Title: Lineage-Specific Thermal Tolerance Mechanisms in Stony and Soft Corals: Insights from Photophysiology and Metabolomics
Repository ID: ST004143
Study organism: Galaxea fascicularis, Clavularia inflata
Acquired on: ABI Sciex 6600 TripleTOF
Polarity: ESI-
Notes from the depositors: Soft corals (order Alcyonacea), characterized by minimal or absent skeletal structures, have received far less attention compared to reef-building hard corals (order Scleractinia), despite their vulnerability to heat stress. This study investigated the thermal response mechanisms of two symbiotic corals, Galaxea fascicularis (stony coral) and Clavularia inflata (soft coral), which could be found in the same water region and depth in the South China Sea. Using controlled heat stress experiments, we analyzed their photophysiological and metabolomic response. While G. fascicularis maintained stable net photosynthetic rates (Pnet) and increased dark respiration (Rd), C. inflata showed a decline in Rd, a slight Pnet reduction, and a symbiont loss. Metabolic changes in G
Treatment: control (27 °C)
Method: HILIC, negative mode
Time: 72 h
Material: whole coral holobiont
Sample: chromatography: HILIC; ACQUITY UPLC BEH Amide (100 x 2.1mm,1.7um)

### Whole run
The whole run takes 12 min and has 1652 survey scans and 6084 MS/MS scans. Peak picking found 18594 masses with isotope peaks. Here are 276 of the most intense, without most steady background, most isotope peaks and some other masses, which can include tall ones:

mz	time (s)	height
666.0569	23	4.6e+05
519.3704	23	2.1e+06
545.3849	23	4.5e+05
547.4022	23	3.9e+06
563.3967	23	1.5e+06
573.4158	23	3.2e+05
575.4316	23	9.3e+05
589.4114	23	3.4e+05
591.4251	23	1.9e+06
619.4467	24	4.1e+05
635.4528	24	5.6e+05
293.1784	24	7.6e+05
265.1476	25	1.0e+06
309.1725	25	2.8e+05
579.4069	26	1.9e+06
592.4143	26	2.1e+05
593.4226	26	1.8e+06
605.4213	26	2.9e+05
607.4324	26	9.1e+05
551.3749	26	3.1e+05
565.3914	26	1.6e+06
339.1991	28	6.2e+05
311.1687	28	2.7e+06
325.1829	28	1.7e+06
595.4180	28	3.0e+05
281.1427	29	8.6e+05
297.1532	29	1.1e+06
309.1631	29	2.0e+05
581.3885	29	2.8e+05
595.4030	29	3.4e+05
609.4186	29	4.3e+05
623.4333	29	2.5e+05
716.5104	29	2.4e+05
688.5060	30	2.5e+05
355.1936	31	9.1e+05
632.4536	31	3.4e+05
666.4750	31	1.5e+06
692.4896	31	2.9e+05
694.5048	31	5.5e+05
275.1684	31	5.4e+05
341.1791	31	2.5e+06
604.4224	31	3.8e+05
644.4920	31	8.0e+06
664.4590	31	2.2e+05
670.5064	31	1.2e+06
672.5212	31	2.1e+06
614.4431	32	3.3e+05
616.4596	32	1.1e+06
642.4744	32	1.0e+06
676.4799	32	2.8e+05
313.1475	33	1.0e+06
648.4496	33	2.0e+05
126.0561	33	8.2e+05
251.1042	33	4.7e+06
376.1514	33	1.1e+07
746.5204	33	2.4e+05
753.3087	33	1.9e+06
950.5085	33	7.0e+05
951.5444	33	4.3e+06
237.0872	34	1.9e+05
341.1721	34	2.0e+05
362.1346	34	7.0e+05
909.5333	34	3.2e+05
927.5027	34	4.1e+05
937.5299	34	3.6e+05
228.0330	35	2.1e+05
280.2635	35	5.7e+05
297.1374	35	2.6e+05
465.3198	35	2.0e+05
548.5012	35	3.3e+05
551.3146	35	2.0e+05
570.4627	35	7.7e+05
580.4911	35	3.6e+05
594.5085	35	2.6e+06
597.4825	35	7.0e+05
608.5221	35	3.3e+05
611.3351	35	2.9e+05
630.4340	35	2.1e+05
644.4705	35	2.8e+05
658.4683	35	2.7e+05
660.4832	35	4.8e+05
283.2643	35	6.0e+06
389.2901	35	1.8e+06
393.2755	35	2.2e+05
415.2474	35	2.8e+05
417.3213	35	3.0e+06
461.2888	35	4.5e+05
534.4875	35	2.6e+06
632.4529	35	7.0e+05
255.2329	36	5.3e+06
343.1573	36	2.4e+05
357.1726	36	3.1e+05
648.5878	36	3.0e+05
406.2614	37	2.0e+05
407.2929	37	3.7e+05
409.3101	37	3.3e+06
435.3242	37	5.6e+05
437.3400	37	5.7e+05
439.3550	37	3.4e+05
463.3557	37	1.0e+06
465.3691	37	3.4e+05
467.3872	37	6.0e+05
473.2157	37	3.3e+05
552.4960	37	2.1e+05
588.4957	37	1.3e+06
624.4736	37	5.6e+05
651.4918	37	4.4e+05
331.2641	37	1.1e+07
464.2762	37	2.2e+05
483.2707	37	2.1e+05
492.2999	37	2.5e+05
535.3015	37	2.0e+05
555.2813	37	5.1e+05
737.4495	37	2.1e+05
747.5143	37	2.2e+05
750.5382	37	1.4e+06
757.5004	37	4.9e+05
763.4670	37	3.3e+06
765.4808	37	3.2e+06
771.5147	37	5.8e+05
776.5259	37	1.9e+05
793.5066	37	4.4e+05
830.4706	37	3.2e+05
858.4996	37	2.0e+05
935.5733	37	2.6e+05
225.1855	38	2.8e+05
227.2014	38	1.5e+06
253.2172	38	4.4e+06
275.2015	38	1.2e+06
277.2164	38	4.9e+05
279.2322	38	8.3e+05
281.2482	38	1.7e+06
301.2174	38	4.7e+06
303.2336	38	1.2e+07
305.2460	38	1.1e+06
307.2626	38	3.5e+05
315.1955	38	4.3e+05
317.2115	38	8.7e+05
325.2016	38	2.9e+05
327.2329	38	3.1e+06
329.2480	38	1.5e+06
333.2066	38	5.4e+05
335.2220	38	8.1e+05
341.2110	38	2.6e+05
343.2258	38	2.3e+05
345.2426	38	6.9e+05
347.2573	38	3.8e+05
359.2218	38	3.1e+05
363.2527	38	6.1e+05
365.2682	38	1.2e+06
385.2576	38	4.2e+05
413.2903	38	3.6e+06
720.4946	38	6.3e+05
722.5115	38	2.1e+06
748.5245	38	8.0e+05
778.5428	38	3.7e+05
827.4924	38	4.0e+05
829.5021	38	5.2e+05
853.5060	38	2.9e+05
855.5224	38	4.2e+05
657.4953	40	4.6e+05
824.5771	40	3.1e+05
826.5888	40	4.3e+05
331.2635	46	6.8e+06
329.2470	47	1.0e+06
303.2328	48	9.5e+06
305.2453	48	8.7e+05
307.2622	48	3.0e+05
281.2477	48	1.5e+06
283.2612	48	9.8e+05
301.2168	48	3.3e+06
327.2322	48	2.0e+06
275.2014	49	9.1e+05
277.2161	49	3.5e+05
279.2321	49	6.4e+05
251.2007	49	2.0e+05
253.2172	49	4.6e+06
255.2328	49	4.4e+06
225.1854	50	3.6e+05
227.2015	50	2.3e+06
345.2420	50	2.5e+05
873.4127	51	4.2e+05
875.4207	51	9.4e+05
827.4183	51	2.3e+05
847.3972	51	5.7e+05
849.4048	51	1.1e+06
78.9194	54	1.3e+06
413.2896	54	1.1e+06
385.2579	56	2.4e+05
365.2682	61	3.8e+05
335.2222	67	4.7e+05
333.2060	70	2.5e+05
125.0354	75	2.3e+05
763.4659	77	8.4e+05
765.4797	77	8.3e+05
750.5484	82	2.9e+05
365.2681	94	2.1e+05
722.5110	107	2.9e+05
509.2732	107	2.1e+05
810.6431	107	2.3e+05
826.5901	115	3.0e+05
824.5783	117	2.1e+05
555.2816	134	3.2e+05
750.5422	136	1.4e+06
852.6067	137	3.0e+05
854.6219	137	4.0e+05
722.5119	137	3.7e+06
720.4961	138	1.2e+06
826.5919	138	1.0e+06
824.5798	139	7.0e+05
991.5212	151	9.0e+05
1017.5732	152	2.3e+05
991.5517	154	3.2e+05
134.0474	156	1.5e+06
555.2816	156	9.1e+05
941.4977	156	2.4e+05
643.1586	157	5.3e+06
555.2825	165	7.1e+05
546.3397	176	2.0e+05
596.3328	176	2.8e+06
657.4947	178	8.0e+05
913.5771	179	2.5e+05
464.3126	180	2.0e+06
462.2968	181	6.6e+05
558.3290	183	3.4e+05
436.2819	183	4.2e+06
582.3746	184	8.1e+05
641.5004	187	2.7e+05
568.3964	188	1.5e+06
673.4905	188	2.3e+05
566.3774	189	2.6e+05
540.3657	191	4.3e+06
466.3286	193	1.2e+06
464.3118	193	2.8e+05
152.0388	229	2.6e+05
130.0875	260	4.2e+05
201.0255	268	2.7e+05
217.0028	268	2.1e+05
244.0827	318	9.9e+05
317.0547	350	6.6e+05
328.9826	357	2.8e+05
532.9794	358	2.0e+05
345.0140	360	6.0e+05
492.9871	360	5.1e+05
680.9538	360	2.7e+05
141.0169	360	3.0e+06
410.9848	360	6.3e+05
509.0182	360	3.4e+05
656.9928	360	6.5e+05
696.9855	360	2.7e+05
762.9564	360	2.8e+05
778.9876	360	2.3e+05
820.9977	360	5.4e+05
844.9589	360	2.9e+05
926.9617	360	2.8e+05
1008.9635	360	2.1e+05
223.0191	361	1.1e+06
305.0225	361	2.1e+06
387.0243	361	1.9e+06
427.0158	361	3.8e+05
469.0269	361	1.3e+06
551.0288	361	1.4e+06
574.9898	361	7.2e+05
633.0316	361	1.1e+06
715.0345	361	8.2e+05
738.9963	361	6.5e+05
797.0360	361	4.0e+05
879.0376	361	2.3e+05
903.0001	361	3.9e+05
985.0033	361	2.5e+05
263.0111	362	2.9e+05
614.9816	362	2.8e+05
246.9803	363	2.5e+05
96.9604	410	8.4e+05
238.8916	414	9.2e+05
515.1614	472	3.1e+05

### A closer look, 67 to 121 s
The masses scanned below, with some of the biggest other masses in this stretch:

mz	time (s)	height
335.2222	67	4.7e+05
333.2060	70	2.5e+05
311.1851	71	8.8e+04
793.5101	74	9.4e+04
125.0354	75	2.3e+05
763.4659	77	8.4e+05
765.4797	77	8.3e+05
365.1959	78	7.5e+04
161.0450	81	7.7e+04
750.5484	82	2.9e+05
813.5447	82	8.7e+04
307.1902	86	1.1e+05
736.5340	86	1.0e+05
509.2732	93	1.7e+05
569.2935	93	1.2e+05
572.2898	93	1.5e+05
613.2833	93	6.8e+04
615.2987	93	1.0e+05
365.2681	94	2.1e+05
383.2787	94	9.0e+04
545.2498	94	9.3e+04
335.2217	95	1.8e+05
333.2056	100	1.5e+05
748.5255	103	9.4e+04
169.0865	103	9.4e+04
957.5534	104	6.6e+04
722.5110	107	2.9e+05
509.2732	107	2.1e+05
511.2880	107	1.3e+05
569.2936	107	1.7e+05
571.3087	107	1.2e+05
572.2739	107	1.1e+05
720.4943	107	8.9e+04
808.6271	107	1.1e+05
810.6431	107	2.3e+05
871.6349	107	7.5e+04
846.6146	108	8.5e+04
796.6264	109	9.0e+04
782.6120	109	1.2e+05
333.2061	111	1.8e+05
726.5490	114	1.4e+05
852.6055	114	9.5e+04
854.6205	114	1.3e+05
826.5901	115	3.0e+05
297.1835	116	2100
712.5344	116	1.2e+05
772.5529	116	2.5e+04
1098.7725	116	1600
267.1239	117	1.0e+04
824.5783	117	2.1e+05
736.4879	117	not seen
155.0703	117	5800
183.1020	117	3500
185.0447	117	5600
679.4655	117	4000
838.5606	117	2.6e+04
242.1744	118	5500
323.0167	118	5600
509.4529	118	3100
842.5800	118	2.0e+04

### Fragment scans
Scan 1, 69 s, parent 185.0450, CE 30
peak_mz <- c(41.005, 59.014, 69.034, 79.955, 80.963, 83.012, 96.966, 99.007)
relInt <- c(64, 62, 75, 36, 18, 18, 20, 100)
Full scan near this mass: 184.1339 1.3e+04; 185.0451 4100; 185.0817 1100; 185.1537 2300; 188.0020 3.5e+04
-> Tentative composition C8H9O5-. This ion alone may not settle the call. Much of the strong signal is not assigned to this ion. The spectrum may be mixed.

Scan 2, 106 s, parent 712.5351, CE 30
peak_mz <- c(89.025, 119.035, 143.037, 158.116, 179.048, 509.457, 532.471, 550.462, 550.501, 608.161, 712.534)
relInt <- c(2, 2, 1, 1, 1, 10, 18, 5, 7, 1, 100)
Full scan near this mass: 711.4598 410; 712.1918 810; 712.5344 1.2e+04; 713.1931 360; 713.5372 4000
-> Probably HexCer 34:2;O3, C40H75NO9, as [M-H]-. A better scan would help confirm this. (p = 0.75).
Peak formulas, by exact mass:
- 89.025 C3H5O3-
- 119.035 C4H7O4-
- 509.457 C32H61O4-
- 532.471 C34H62NO3- (loss of C6H12O6)
- 550.462 C37H60NO2-
- 550.501 C38H64NO-
- 712.534 C40H74NO9- precursor

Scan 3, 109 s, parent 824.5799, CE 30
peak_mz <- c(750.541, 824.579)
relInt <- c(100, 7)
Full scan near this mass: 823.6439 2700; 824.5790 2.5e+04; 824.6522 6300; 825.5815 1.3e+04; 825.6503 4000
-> Ion formula C46H83NO9P-; adduct and structure open. (p = 0.97). Likely class: Glycerophospholipids. A better scan would help confirm this.
Peak formulas, by exact mass:
- 750.541 C43H77NO7P- (loss of C3H6O2)
- 824.579 C46H83NO9P- precursor

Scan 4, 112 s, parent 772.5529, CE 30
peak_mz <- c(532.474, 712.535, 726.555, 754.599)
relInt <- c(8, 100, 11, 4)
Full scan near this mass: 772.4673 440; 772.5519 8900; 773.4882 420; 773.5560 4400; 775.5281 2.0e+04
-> Appears at about the same time as scan 2, and together they fit one molecule, C40H75NO9, as [M-H]- there and [M+CH3COO]- here. So this ion is probably C42H78NO11-.
Peak formulas, by exact mass:
- 532.474 C34H62NO3-
- 712.535 C40H74NO9- (loss of C2H4O2)
- 726.555 C41H76NO9- (loss of CH2O2)

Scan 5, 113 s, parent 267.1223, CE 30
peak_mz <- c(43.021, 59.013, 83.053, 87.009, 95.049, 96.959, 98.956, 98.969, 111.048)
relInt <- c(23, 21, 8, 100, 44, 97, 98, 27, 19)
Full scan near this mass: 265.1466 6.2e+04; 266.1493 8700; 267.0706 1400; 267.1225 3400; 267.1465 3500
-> Tentative composition C14H19O5-. This spectrum alone may not be enough to confirm it. Much of the strong signal is not assigned to this ion. The spectrum may be mixed.

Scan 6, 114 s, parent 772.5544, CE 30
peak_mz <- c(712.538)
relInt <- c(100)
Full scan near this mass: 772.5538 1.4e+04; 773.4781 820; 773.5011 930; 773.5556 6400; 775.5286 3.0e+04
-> Appears at about the same time as scan 2, and together they fit one molecule, C40H75NO9, as [M-H]- there and [M+CH3COO]- here. The ion is then C42H78NO11-.
Peak formulas, by exact mass:
- 712.538 C40H74NO9- (loss of C2H4O2)

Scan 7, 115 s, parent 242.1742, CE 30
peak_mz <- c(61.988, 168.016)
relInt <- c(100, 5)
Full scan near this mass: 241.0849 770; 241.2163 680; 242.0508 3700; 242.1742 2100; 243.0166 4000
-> Ion formula C13H24NO3-; adduct and structure open. A better scan would help confirm this. (p = 0.95) The spectrum may be mixed.

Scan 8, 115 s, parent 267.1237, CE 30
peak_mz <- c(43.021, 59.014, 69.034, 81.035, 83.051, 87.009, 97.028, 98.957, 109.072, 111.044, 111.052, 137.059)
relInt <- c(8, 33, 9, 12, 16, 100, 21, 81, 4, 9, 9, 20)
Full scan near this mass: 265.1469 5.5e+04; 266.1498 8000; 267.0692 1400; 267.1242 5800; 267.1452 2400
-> Ion formula C14H19O5-; adduct and structure open. This ion alone may not settle the call. (p = 0.93).
Peak formulas, by exact mass:
- 59.014 C2H3O2-
- 69.034 C4H5O- (loss of C10H14O4)
- 81.035 C5H5O- (loss of C9H14O4)
- 83.051 C5H7O- (loss of C9H12O4)
- 87.009 C3H3O3- (loss of C11H16O2)

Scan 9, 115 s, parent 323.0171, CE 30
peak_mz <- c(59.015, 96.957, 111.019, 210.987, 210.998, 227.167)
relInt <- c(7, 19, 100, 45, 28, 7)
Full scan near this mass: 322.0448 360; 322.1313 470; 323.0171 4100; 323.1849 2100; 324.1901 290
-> Ion formula C9H11N2O9S-; adduct and structure open. (p = 0.98).
Peak formulas, by exact mass:
- 59.015 C2H3O2-
- 111.019 C4H3N2O2-

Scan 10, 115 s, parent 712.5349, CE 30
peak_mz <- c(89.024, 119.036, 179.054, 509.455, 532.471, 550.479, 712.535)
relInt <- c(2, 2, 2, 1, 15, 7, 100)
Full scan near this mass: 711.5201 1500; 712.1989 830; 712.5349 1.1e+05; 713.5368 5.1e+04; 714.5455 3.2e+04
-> Likely formula C40H75NO9 ([M-H]-, ion C40H74NO9-). (p = 0.99). Likely class: Sphingolipids.
Peak formulas, by exact mass:
- 89.024 C3H5O3-
- 119.036 C4H7O4-
- 509.455 C32H61O4-
- 532.471 C34H62NO3- (loss of C6H12O6)
- 712.535 C40H74NO9- precursor

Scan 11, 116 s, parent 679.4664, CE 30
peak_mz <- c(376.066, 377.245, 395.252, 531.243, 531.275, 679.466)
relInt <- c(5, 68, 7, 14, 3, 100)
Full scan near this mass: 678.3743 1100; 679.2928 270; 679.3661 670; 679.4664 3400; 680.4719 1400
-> Probably PA O-36:5, C39H69O7P, as [M-H]-. A better scan would help confirm this. (p = 0.77).
Peak formulas, by exact mass:
- 377.245 C19H38O5P-
- 679.466 C39H68O7P- precursor

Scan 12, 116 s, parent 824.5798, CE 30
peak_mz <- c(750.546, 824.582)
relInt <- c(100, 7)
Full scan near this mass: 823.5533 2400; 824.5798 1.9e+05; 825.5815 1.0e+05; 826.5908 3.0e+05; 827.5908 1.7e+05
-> Tentatively the lipid PC O-36:5 (C44H80NO7P, [M+CH3COO]-). (p = 0.57).
Peak formulas, by exact mass:
- 750.546 C43H77NO7P- (loss of C3H6O2)
- 824.582 C46H83NO9P- precursor

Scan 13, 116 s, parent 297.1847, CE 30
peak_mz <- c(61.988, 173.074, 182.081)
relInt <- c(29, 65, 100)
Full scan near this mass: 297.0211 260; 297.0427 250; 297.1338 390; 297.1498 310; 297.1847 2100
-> Tentative composition C20H25O2-. Possibly formed in the source. Much of the strong signal is not assigned to this ion.

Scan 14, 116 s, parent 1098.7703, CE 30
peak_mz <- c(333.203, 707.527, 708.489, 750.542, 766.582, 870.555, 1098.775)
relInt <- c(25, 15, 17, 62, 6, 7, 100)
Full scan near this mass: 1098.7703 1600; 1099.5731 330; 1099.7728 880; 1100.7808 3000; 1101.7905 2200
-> Tentative composition C64H109NO11P-. A better scan would help confirm this. (p = 0.70).
Peak formulas, by exact mass:
- 750.542 C43H77NO7P-
- 1098.775 C64H109NO11P- precursor

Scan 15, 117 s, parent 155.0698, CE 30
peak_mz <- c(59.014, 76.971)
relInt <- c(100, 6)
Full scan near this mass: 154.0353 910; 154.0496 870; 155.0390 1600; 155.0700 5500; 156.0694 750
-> Ion formula C8H11O3-; adduct and structure open. A better scan would help confirm this. (p = 0.95).
Ranked candidates for C8H12O3 [M-H]-:
- 2-(1-hydroxycyclohex-2-en-1-yl)acetic acid, O=C(O)CC1(O)C=CCCC1, p=7%
- none of these, p=93%
Peak formulas, by exact mass:
- 59.014 C2H3O2- (loss of C6H8O)

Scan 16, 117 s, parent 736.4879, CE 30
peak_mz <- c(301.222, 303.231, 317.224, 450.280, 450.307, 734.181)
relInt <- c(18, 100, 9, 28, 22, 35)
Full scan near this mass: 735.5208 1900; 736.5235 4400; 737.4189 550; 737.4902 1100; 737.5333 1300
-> Likely formula C41H72NO8P ([M-H]-, ion C41H71NO8P-). (p = 0.73).
Peak formulas, by exact mass:
- 303.231 C20H31O2-
- 317.224 C17H34O3P-
- 450.280 C25H41NO4P-

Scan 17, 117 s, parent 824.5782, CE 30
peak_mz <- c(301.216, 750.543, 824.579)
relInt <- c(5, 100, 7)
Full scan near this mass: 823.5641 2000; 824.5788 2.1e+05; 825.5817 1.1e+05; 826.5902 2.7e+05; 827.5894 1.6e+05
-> Tentatively the lipid PC O-36:5 (C44H80NO7P, [M+CH3COO]-). (p = 0.57).
Peak formulas, by exact mass:
- 301.216 C20H29O2-
- 750.543 C43H77NO7P- (loss of C3H6O2)
- 824.579 C46H83NO9P- precursor

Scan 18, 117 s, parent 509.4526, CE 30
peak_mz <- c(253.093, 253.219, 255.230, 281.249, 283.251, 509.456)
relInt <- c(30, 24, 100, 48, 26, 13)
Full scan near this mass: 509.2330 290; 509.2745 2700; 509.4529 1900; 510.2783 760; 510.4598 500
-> Tentative composition C32H61O4-. A better scan would help confirm this. The spectrum may be mixed.

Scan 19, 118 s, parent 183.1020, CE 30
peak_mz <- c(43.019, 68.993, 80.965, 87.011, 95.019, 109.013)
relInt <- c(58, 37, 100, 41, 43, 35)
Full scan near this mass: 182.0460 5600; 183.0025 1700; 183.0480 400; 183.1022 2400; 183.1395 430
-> Ion formula C10H15O3-; adduct and structure open. Possibly formed in the source. Much of the strong signal is not assigned to this ion. The spectrum may be mixed.

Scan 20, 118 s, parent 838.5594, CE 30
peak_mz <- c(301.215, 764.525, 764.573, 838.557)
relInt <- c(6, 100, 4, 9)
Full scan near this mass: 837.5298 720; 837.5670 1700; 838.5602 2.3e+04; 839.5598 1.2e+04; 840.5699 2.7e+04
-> Tentative composition C46H81NO10P-. A better scan would help confirm this. (p = 0.81).
Peak formulas, by exact mass:
- 764.525 C43H75NO8P- (loss of C3H6O2)
- 838.557 C46H81NO10P- precursor

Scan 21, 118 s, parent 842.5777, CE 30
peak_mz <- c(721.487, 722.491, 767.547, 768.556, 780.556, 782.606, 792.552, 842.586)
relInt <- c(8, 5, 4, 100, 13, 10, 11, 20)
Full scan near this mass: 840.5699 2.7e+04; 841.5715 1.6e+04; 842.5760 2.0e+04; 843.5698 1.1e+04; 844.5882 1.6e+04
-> Tentatively the lipid PC 36:4 (C44H80NO8P, [M+CH3COO]-). The selected precursor is its M+2 isotope peak. (p = 0.62)

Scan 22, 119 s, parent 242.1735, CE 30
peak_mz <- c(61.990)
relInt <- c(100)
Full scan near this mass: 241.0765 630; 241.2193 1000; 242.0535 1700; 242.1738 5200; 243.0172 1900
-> Ion formula C13H24NO3-; adduct and structure open. A better scan would help confirm this.

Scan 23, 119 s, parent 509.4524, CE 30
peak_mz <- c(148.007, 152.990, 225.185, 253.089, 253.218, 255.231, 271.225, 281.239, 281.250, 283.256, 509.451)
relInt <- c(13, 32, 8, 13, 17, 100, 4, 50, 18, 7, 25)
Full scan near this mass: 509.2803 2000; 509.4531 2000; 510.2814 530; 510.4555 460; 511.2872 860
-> Tentative composition C32H61O4-. A better scan would help confirm this. (p = 0.82).
Ranked candidates for C32H62O4 [M-H]-:
- 4-hexadecanoyloxyhexadecanoic acid, CCCCCCCCCCCCCCCC(=O)OC(CCCCCCCCCCCC)CCC(=O)O, p=14%
- 3-hexadecanoyloxyhexadecanoic acid, CCCCCCCCCCCCCCCC(=O)OC(CCCCCCCCCCCCC)CC(=O)O, p=8%
- 9-hexadecanoyloxyhexadecanoic acid, CCCCCCCCCCCCCCCC(=O)OC(CCCCCCC)CCCCCCCC(=O)O, p=5%
- 7-hexadecanoyloxyhexadecanoic acid, CCCCCCCCCCCCCCCC(=O)OC(CCCCCCCCC)CCCCCC(=O)O, p=4%
- 14-hexadecanoyloxyhexadecanoic acid, CCCCCCCCCCCCCCCC(=O)OC(CC)CCCCCCCCCCCCC(=O)O, p=4%
- none of these, p=65%
Peak formulas, by exact mass:
- 225.185 C14H25O2-
- 253.218 C16H29O2-
- 255.231 C16H31O2-
- 281.250 C18H33O2-
- 509.451 C32H61O4- precursor

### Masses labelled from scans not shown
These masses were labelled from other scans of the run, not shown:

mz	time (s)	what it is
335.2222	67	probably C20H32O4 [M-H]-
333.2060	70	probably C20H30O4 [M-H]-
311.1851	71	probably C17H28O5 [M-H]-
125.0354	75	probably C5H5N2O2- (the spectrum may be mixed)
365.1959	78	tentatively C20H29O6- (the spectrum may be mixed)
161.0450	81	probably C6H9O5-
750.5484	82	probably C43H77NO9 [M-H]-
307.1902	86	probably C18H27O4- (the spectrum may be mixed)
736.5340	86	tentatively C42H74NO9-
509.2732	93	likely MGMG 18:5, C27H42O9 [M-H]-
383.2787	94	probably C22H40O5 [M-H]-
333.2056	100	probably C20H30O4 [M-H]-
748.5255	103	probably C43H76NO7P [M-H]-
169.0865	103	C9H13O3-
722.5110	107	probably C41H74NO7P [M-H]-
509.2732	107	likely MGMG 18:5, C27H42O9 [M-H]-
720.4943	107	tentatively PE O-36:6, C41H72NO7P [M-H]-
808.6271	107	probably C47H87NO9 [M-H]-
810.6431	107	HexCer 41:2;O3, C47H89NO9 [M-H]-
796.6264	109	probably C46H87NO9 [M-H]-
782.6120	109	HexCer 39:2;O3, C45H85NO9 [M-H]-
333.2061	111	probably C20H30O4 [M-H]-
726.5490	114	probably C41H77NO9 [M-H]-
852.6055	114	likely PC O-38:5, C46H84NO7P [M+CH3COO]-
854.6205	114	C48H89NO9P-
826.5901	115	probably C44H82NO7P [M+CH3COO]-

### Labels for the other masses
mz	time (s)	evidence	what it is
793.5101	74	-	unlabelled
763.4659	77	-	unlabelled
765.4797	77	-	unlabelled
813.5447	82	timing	probably [M+NO3]- of the molecule that gives 750.5484 (C43H77NO9)
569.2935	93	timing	probably [M+CH3COO]- of the molecule that gives 509.2732 (likely MGMG 18:5)
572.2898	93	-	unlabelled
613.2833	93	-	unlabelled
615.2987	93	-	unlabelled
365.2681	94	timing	probably [M-H-H2O]- of the molecule that gives 383.2787 (C22H40O5)
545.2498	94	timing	probably [M+Cl]- of the molecule that gives 509.2732 (likely MGMG 18:5)
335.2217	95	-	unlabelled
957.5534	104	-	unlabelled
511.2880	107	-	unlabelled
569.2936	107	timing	probably [M+CH3COO]- of the molecule that gives 509.2732 (likely MGMG 18:5)
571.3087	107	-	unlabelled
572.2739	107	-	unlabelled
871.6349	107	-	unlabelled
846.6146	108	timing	probably [M+Cl]- of the molecule that gives 810.6431 (HexCer 41:2;O3)
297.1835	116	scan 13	tentatively C20H25O2- (the spectrum may be mixed)
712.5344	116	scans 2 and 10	likely HexCer 34:2;O3, C40H75NO9 [M-H]-
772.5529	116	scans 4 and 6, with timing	probably [M+CH3COO]- of the molecule that gives 712.5344 (likely HexCer 34:2;O3)
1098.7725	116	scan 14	tentatively C64H109NO11P-
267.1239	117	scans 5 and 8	tentatively C14H19O5- (the spectrum may be mixed)
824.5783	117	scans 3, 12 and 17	tentatively PC O-36:5, C44H80NO7P [M+CH3COO]-
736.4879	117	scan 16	probably C41H72NO8P [M-H]- (not in the survey scan, so doubtful)
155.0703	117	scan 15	probably C8H11O3-
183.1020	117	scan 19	probably C10H15O3- (the spectrum may be mixed)
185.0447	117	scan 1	tentatively C8H9O5- (the spectrum may be mixed)
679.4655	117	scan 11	likely PA O-36:5, C39H69O7P [M-H]-
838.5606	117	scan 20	tentatively C46H81NO10P-
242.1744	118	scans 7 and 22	probably C13H24NO3- (the spectrum may be mixed)
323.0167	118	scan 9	C9H11N2O9S-
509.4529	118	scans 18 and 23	tentatively C32H61O4- (the spectrum may be mixed)
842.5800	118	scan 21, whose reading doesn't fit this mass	unlabelled

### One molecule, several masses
- At 82 s, 2 masses probably come from one molecule, C43H77NO9: 750.5484 [M-H]- and 813.5447 [M+NO3]-.
- At 93 s, 3 masses probably come from one molecule, likely MGMG 18:5 (C27H42O9): 509.2732 [M-H]-, 569.2935 [M+CH3COO]- and 545.2498 [M+Cl]-.
- At 94 s, 2 masses probably come from one molecule, C22H40O5: 383.2787 [M-H]- and 365.2681 [M-H-H2O]-.
- At 107 s, 2 masses probably come from one molecule, HexCer 41:2;O3 (C47H89NO9): 810.6431 [M-H]- and 846.6146 [M+Cl]-.
- At 107 s, 2 masses probably come from one molecule, likely MGMG 18:5 (C27H42O9): 509.2732 [M-H]- and 569.2936 [M+CH3COO]-.
- At 116 s, 2 masses probably come from one molecule, likely HexCer 34:2;O3 (C40H75NO9): 712.5344 [M-H]- and 772.5529 [M+CH3COO]-.